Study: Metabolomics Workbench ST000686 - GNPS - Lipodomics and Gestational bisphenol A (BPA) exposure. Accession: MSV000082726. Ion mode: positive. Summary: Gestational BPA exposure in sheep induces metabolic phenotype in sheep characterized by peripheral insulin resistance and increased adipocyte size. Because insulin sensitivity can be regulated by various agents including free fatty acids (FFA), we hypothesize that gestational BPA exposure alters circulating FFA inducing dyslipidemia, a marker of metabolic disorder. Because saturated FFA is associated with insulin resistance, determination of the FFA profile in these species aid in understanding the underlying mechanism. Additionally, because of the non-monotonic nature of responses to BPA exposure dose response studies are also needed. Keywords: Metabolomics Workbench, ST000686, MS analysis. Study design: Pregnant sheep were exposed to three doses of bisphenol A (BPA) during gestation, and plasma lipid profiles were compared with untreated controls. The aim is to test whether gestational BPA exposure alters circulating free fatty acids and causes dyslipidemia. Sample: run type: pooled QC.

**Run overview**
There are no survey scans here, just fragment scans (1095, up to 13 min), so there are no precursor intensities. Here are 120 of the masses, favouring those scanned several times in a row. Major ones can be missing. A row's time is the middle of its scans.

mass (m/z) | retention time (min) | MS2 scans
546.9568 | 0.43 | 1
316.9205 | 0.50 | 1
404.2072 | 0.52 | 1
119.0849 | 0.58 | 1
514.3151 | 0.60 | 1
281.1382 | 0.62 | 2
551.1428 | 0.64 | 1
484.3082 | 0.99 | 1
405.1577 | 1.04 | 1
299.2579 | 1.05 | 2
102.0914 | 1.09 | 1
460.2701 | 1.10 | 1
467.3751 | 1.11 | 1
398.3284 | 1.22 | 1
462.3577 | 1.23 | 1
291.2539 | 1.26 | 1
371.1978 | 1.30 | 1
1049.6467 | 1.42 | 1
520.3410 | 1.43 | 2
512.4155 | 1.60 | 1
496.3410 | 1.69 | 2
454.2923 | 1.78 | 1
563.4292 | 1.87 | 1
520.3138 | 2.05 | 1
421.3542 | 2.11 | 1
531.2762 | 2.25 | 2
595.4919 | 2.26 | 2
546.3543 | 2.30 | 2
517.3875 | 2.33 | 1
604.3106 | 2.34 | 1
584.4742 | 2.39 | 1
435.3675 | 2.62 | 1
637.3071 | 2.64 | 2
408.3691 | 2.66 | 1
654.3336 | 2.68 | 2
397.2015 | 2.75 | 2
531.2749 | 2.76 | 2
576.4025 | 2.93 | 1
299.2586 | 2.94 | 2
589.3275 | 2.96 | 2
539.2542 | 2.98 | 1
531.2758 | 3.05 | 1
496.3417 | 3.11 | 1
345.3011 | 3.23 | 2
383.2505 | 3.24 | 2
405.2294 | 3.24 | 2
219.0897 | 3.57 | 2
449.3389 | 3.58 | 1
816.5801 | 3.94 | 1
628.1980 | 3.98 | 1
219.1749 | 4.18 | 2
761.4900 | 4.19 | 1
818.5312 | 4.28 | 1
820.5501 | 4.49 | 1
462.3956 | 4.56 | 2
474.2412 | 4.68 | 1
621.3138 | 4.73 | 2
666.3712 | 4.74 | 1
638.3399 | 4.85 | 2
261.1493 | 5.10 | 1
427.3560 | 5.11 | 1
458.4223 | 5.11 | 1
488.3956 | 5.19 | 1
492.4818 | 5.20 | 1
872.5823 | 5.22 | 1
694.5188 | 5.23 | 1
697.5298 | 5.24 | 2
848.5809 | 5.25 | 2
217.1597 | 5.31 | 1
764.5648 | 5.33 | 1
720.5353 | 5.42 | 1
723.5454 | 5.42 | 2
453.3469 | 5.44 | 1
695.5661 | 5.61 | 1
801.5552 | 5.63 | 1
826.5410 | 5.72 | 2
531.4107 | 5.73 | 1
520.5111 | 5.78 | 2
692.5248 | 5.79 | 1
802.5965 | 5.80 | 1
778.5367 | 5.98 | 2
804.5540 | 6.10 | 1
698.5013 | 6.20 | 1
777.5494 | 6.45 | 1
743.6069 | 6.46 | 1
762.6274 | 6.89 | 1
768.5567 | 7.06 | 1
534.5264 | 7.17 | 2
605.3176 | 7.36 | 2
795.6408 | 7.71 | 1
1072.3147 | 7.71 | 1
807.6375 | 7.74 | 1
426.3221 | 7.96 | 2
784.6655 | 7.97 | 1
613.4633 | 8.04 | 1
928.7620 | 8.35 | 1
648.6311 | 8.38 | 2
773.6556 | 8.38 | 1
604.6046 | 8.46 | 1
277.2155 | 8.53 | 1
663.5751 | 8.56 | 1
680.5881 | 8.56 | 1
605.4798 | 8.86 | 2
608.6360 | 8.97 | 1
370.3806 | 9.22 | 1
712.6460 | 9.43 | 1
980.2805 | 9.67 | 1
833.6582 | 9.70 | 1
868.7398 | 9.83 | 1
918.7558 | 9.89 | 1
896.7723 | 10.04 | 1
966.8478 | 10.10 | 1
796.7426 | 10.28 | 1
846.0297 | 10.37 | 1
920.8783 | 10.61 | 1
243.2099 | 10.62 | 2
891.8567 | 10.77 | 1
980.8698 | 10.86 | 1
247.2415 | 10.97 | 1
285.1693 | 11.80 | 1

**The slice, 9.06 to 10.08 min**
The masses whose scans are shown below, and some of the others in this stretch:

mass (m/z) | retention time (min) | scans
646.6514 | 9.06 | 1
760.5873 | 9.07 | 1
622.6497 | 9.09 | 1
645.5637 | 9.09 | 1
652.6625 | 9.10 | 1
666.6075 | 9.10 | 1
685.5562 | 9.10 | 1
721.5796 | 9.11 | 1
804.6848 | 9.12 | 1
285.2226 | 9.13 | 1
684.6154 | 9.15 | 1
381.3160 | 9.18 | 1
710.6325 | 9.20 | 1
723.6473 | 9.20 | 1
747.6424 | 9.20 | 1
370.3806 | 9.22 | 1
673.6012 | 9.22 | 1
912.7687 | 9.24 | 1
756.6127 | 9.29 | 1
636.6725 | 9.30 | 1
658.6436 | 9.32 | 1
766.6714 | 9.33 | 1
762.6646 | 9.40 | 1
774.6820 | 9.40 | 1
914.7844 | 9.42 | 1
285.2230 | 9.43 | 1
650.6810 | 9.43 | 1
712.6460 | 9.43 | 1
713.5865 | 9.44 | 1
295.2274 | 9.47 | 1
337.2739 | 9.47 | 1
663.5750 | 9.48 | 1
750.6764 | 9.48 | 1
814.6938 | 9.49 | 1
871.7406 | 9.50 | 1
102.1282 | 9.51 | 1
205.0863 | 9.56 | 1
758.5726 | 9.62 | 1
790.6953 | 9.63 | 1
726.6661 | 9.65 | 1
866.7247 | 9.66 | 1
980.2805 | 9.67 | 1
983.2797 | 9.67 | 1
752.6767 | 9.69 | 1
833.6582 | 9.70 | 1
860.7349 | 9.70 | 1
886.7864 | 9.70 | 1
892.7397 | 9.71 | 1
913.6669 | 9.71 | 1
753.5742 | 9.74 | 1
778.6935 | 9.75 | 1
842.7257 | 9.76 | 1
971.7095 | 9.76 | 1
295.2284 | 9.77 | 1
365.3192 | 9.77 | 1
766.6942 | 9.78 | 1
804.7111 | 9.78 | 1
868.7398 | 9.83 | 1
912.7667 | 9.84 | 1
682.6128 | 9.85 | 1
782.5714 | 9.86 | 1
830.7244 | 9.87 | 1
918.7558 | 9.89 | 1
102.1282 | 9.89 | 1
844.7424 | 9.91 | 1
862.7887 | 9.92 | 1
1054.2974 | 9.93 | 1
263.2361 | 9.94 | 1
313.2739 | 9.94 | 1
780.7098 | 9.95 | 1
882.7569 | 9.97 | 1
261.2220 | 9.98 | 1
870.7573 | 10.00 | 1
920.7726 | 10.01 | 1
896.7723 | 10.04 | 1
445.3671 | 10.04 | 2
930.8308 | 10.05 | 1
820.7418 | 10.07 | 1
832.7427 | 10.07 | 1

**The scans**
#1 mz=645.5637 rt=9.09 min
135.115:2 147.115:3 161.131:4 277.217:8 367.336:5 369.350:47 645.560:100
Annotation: A weak lead: CE 18:4, C45H72O2, [M+H]+. Confidence 0.59.
Peaks:
- 277.217 C18H29O2+
- 367.336 C27H43+
- 369.350 C27H45+
- 645.560 C45H73O2+ precursor

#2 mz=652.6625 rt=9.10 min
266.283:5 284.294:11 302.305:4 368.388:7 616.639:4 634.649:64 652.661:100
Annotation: Lipid Cer 42:0;O2 (C42H85NO3, [M+H]+), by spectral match.
Peaks:
- 266.283 C18H36N+
- 284.294 C18H38NO+
- 302.305 C18H40NO2+
- 368.388 C24H50NO+
- 616.639 C42H82NO+ (2 H2O lost)
- 634.649 C42H84NO2+ (H2O lost)
- 652.661 C42H86NO3+ precursor

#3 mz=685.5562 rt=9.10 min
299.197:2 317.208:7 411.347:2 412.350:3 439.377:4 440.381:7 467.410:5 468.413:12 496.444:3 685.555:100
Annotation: Best ion formula, uncertain: C45H74NaO3+. This ion alone may not settle the call.

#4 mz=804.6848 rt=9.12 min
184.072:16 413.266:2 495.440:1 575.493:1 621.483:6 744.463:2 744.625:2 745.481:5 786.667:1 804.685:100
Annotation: [M+H]+ of PC O-38:0, C46H94NO7P (rule-based lipid annotation).
Peaks:
- 184.072 C5H15NO4P+
- 495.440 C31H59O4+
- 621.483 C34H70O7P+
- 744.625 C43H87NO6P+ (C3H8O lost)
- 804.685 C46H95NO7P+ precursor

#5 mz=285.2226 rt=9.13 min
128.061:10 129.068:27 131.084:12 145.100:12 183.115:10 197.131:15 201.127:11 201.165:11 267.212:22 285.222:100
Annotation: Ion formula C20H29O+; adduct and structure open.

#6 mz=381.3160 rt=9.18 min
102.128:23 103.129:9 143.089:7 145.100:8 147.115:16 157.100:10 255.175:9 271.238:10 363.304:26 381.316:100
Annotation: Ion formula C27H41O+; adduct and structure open.

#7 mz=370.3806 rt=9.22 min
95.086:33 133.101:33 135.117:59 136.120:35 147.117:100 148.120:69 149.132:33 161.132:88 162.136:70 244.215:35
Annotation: By mass alone: 161.132 C12H17+, 149.132 C11H17+, 147.117 C11H15+, 135.117 C10H15+, 133.101 C10H13+, 95.086 C7H11+.

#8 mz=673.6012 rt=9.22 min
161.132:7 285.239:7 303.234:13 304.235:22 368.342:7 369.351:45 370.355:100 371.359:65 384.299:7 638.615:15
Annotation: By mass alone: 161.132 C12H17+.

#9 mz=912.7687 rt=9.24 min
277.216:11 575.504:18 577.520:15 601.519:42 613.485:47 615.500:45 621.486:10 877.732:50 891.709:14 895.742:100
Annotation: Best ion formula, uncertain: C57H102NO7+.
Peaks:
- 277.216 C18H29O2+
- 575.504 C37H67O4+
- 577.520 C37H69O4+
- 601.519 C39H69O4+
- 613.485 C39H65O5+
- 615.500 C39H67O5+
- 877.732 C57H97O6+ (H2O + NH3 lost)
- 895.742 C57H99O7+ (NH3 lost)

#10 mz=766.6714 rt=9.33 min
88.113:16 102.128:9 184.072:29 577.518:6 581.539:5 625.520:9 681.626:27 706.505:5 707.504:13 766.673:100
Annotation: By mass alone: 102.128 C6H16N+, 88.113 C5H14N+.

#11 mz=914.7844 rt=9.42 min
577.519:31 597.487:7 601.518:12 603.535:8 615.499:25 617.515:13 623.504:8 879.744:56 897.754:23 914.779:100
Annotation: Best ion formula, uncertain: C57H104NO7+.
Peaks:
- 577.519 C37H69O4+
- 597.487 C39H65O4+
- 601.518 C39H69O4+
- 603.535 C39H71O4+
- 615.499 C39H67O5+
- 617.515 C39H69O5+
- 879.744 C57H99O6+ (H2O + NH3 lost)
- 897.754 C57H101O7+ (NH3 lost)
- 914.779 C57H104NO7+ precursor

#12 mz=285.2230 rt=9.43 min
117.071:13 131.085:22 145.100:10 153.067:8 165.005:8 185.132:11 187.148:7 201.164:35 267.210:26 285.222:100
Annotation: A weak lead: FA 20:5, C20H30O2, [M+H-H2O]+. Confidence 0.63.
Peaks:
- 131.085 C10H11+
- 185.132 C14H17+
- 187.148 C14H19+ (C6H10O lost)
- 201.164 C15H21+ (C5H8O lost)
- 267.210 C20H27+ (H2O lost)
- 285.222 C20H29O+ precursor

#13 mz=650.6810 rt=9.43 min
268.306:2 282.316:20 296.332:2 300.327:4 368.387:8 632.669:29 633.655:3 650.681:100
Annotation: C43H88NO2+; most likely C43H87NO2 as [M+H]+. No structure assigned. Confidence 0.93.
Peaks:
- 282.316 C19H40N+
- 296.332 C20H42N+
- 300.327 C19H42NO+
- 368.387 C24H50NO+
- 632.669 C43H86NO+ (H2O lost)
- 633.655 C43H85O2+ (NH3 lost)
- 650.681 C43H88NO2+ precursor
Structure candidates for C43H87NO2 [M+H]+, most likely first:
- CCCCCCCCCCCCCCCCCCCCCCCC(=O)NC(CC)C(O)CCCCCCCCCCCCCCC (in silico): 8%
- CCCCCCCCCCCCCCCCCCCCCCCC(=O)NC(C)C(O)CCCCCCCCCCCCCCCC (in silico): 7%
- not listed: 85%

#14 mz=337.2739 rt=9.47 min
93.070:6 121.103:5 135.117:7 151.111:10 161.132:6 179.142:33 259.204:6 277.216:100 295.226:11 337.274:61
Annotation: Probably FA 21:3;O, C21H36O3, as [M+H]+. Confidence 0.79.
Peaks:
- 93.070 C7H9+
- 135.117 C10H15+
- 151.111 C10H15O+
- 161.132 C12H17+
- 259.204 C18H27O+
- 277.216 C18H29O2+ (C3H8O lost)
- 295.226 C18H31O3+ (C3H6 lost)
- 337.274 C21H37O3+ precursor

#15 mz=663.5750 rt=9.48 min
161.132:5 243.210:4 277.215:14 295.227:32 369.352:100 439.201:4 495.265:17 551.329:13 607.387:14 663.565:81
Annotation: C45H75O3+; most likely C45H74O3 as [M+H]+. No structure assigned. Confidence 0.96. Class: Steroids and steroid derivatives.
Peaks:
- 161.132 C12H17+
- 243.210 C18H27+
- 277.215 C18H29O2+
- 295.227 C18H31O3+
- 369.352 C27H45+
- 663.565 C45H75O3+ precursor
Structure candidates for C45H74O3 [M+H]+, most likely first:
- CCCCCc1oc(CCCCCCC(=O)OC2CCC3(C)C(=CCC4C3CCC3(C)C(C(C)CCCC(C)C)CCC43)C2)c(C)c1C: 14%
- not listed: 86%

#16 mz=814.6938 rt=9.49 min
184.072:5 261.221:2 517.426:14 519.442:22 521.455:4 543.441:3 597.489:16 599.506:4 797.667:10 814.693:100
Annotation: Lipid: TG 48:5 (C51H88O6, [M+NH4]+). Only the total of carbons and double bonds is known.
Peaks:
- 261.221 C18H29O+
- 517.426 C33H57O4+
- 519.442 C33H59O4+
- 521.455 C33H61O4+
- 543.441 C35H59O4+
- 597.489 C39H65O4+
- 599.506 C39H67O4+
- 797.667 C51H89O6+ (NH3 lost)
- 814.693 C51H92NO6+ precursor

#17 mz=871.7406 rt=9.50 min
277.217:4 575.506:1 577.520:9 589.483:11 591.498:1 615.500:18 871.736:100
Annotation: Best ion formula, uncertain: C55H99O7+.
Peaks:
- 277.217 C18H29O2+
- 577.520 C37H69O4+
- 589.483 C37H65O5+
- 591.498 C37H67O5+
- 615.500 C39H67O5+
- 871.736 C55H99O7+ precursor

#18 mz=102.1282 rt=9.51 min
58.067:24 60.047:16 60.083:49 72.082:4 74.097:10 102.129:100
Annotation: Best ion formula, uncertain: C6H16N+.

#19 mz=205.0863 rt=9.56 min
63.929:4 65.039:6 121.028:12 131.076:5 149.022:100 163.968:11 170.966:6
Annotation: [M+H-H2O]+ of C12H14O4; probably Monobutyl phthalate, CCCCOC(=O)c1ccccc1C(=O)O or a near isomer. Confidence 0.82.
Peaks:
- 65.039 C5H5+
- 121.028 C7H5O2+ (C5H8O lost)
- 149.022 C8H5O3+ (C4H8 lost)
Structure candidates for C12H14O4 [M+H-H2O]+, most likely first:
- Monobutyl phthalate, CCCCOC(=O)c1ccccc1C(=O)O: 39%
- not listed: 61%

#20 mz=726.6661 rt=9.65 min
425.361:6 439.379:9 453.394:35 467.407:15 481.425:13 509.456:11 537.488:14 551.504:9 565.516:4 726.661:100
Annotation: triacylglycerol; TG 41:0; C44H84O6; [M+NH4]+.
Peaks:
- 425.361 C26H49O4+
- 439.379 C27H51O4+
- 453.394 C28H53O4+
- 467.407 C29H55O4+
- 481.425 C30H57O4+
- 509.456 C32H61O4+
- 537.488 C34H65O4+
- 551.504 C35H67O4+
- 565.516 C36H69O4+
- 726.661 C44H88NO6+ precursor

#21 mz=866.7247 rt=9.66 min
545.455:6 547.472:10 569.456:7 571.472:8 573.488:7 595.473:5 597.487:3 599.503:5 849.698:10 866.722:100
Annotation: Level 3: TG 52:7 | C55H92O6 | [M+NH4]+.
Peaks:
- 545.455 C35H61O4+
- 547.472 C35H63O4+
- 569.456 C37H61O4+
- 571.472 C37H63O4+
- 573.488 C37H65O4+
- 595.473 C39H63O4+
- 597.487 C39H65O4+
- 599.503 C39H67O4+
- 849.698 C55H93O6+ (NH3 lost)
- 866.722 C55H96NO6+ precursor

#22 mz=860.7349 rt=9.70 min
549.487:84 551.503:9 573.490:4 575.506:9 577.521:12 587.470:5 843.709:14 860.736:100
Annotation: C53H98NO7+; most likely C53H94O7 as [M+NH4]+. No structure assigned. Confidence 0.97.
Peaks:
- 549.487 C35H65O4+
- 551.503 C35H67O4+
- 573.490 C37H65O4+
- 575.506 C37H67O4+
- 577.521 C37H69O4+
- 843.709 C53H95O7+ (NH3 lost)
- 860.736 C53H98NO7+ precursor

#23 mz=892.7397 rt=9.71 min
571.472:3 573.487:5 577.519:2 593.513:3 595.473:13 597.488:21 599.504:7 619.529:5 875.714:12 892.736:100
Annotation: Lipid: TG 54:8 (C57H94O6, [M+NH4]+).
Peaks:
- 571.472 C37H63O4+
- 573.487 C37H65O4+
- 577.519 C37H69O4+
- 593.513 C37H69O5+
- 595.473 C39H63O4+
- 597.488 C39H65O4+
- 599.504 C39H67O4+
- 619.529 C39H71O5+
- 875.714 C57H95O6+ (NH3 lost)
- 892.736 C57H98NO6+ precursor

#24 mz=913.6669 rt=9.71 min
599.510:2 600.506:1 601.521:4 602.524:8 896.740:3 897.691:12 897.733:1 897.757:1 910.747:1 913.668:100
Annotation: Appears at about the same time as scan 23, and the two masses fit one molecule, C57H94O6, as [M+NH4]+ there and [M+K]+ here. That would make the ion C57H94KO6+.

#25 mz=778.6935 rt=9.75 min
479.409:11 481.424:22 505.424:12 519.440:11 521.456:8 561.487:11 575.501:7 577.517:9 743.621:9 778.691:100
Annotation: Ion formula C48H92NO6+; adduct and structure open. Confidence 1.00. Class: Glycerolipids.
Peaks:
- 479.409 C30H55O4+
- 481.424 C30H57O4+
- 505.424 C32H57O4+
- 519.440 C33H59O4+
- 521.456 C33H61O4+
- 561.487 C36H65O4+
- 575.501 C37H67O4+
- 577.517 C37H69O4+
- 778.691 C48H92NO6+ precursor

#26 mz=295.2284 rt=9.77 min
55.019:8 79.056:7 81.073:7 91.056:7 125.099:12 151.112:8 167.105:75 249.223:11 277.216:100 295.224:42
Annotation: Ion formula C18H31O3+; adduct and structure open. Confidence 0.99.
Peaks:
- 151.112 C10H15O+
- 167.105 C10H15O2+
- 277.216 C18H29O2+ (H2O lost)
- 295.224 C18H31O3+ precursor

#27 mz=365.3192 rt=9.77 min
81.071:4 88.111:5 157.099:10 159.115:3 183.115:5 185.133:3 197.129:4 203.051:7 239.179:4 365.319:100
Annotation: Not annotated.

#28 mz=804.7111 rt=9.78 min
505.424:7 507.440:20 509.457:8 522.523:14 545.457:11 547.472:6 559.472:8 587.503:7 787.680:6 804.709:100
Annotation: Ion formula C50H94NO6+; adduct and structure open. Confidence 0.98.
Peaks:
- 505.424 C32H57O4+
- 507.440 C32H59O4+
- 509.457 C32H61O4+
- 522.523 C34H68NO2+
- 545.457 C35H61O4+
- 547.472 C35H63O4+
- 559.472 C36H63O4+
- 587.503 C38H67O4+
- 787.680 C50H91O6+ (NH3 lost)
- 804.709 C50H94NO6+ precursor

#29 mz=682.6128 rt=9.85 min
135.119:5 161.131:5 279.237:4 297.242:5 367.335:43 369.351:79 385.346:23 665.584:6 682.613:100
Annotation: [M+NH4]+ of CE 18:2;O, C45H76O3. Confidence 0.92.
Peaks:
- 297.242 C18H33O3+
- 367.335 C27H43+
- 369.351 C27H45+
- 385.346 C27H45O+
- 665.584 C45H77O3+ (NH3 lost)
- 682.613 C45H80NO3+ precursor

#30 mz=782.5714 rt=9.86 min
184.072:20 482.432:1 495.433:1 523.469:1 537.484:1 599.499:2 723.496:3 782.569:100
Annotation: Best ion formula, uncertain: C44H81NO8P+. Confidence 0.58.
Peaks:
- 184.072 C5H15NO4P+
- 523.469 C33H63O4+
- 537.484 C34H65O4+
- 599.499 C39H67O4+
- 723.496 C41H72O8P+ (C3H9N lost)
- 782.569 C44H81NO8P+ precursor

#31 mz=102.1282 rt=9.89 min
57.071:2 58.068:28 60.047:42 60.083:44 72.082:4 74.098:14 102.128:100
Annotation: Best ion formula, uncertain: C6H16N+. Much of the strong signal is not assigned to this ion.

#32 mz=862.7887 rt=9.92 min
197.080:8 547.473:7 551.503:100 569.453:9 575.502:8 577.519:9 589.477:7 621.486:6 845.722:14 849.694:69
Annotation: C54H104NO6+; most likely C54H100O6 as [M+NH4]+. No structure assigned. Confidence 1.00.
Peaks:
- 197.080 C10H13O4+
- 547.473 C35H63O4+
- 551.503 C35H67O4+
- 575.502 C37H67O4+
- 577.519 C37H69O4+

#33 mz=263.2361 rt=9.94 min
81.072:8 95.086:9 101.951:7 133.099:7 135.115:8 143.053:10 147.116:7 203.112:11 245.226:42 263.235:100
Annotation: Best ion formula, uncertain: C18H31O+. This scan alone may not settle the call.

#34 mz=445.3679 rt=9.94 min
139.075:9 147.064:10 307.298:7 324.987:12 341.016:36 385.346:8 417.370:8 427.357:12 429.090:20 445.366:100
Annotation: Reads as siloxane background ion. Confidence 0.95.

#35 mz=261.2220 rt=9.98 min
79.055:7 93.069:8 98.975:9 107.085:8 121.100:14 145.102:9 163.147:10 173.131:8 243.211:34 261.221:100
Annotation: Precursor loses H2O to 243.211. By mass alone: 107.085 C8H11+, 93.069 C7H9+, 79.055 C6H7+.

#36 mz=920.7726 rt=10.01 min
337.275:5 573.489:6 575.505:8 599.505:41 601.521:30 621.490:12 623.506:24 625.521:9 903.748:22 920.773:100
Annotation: Ion formula C59H102NO6+; adduct and structure open. Confidence 1.00.
Peaks:
- 337.275 C21H37O3+
- 573.489 C37H65O4+
- 621.490 C41H65O4+
- 623.506 C41H67O4+
- 625.521 C41H69O4+
- 920.773 C59H102NO6+ precursor

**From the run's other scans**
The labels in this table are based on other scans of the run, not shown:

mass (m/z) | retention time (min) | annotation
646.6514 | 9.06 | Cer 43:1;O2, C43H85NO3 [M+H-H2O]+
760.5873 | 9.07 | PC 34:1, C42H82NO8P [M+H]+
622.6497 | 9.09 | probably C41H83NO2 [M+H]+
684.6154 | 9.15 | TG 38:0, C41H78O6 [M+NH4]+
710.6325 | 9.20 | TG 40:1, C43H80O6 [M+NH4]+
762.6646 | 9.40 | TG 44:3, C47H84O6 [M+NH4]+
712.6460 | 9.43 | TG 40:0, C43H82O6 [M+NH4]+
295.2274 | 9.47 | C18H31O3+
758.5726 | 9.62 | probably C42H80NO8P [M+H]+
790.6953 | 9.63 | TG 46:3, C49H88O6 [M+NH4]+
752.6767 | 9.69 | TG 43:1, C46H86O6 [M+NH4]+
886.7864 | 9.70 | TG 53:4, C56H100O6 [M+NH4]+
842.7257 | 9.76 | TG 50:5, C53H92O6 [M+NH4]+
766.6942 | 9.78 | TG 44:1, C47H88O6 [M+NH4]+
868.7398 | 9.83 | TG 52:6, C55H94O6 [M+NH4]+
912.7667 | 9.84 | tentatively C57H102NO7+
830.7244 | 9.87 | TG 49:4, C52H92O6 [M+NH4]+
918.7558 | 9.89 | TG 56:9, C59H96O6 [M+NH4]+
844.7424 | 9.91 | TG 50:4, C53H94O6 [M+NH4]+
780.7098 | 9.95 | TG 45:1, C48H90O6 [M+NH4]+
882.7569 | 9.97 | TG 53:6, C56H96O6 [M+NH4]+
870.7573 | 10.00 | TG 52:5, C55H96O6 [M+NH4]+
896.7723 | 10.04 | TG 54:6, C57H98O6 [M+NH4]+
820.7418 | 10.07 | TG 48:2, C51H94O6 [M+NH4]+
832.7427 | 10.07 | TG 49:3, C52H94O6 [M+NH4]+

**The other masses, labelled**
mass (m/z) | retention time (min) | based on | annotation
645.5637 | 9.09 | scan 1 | tentatively CE 18:4, C45H72O2 [M+H]+
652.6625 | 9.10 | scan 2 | putatively Cer 42:0;O2, C42H85NO3 [M+H]+
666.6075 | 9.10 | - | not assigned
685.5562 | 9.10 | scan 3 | tentatively C45H74NaO3+
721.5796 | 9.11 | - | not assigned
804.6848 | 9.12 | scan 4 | PC O-38:0, C46H94NO7P [M+H]+
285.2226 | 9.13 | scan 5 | probably C20H29O+
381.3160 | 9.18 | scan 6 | probably C27H41O+
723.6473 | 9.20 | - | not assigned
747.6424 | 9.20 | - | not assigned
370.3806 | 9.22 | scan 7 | not assigned
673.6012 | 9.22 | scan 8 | not assigned
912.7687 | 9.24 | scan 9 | tentatively C57H102NO7+
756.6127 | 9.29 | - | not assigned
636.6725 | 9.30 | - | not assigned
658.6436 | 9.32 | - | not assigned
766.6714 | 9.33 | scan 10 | not assigned
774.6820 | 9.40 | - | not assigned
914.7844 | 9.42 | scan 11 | tentatively C57H104NO7+
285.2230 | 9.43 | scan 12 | tentatively FA 20:5, C20H30O2 [M+H-H2O]+
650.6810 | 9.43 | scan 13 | probably C43H87NO2 [M+H]+
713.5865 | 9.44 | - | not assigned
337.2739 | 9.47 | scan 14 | likely FA 21:3;O, C21H36O3 [M+H]+
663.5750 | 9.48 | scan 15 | probably C45H74O3 [M+H]+
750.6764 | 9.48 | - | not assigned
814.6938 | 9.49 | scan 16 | TG 48:5, C51H88O6 [M+NH4]+
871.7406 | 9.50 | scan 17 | tentatively C55H99O7+
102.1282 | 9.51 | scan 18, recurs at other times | tentatively C6H16N+ (perhaps background, or a peak's tail)
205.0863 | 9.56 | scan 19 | likely Monobutyl phthalate or an isomer, C12H14O4 [M+H-H2O]+, usually a lab contaminant
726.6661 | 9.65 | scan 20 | TG 41:0, C44H84O6 [M+NH4]+
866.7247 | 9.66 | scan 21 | TG 52:7, C55H92O6 [M+NH4]+
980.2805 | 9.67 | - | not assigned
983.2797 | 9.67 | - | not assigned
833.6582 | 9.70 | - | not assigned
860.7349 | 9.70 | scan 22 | probably C53H94O7 [M+NH4]+
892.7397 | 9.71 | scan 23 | TG 54:8, C57H94O6 [M+NH4]+
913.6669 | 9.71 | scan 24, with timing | probably [M+K]+ of the molecule that gives 892.7397 (TG 54:8)
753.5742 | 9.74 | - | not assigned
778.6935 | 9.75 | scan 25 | C48H92NO6+
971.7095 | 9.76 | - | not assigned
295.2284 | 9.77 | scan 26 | C18H31O3+
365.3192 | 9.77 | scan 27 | not assigned
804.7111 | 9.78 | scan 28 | C50H94NO6+
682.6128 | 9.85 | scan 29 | CE 18:2;O, C45H76O3 [M+NH4]+
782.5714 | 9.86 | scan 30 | tentatively C44H81NO8P+
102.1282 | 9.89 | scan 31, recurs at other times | tentatively C6H16N+ (the spectrum may be mixed) (perhaps background, or a peak's tail)
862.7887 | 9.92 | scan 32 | probably C54H100O6 [M+NH4]+
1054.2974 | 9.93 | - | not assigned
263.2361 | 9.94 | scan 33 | tentatively C18H31O+
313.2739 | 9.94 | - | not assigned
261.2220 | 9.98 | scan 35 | not assigned
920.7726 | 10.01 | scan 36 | C59H102NO6+
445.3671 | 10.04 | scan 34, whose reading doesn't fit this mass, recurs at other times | not assigned (perhaps background, or a peak's tail)
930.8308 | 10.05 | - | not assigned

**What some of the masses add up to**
- At 9.71 min, 2 masses probably come from one molecule, TG 54:8 (C57H94O6): 892.7397 [M+NH4]+ and 913.6669 [M+K]+.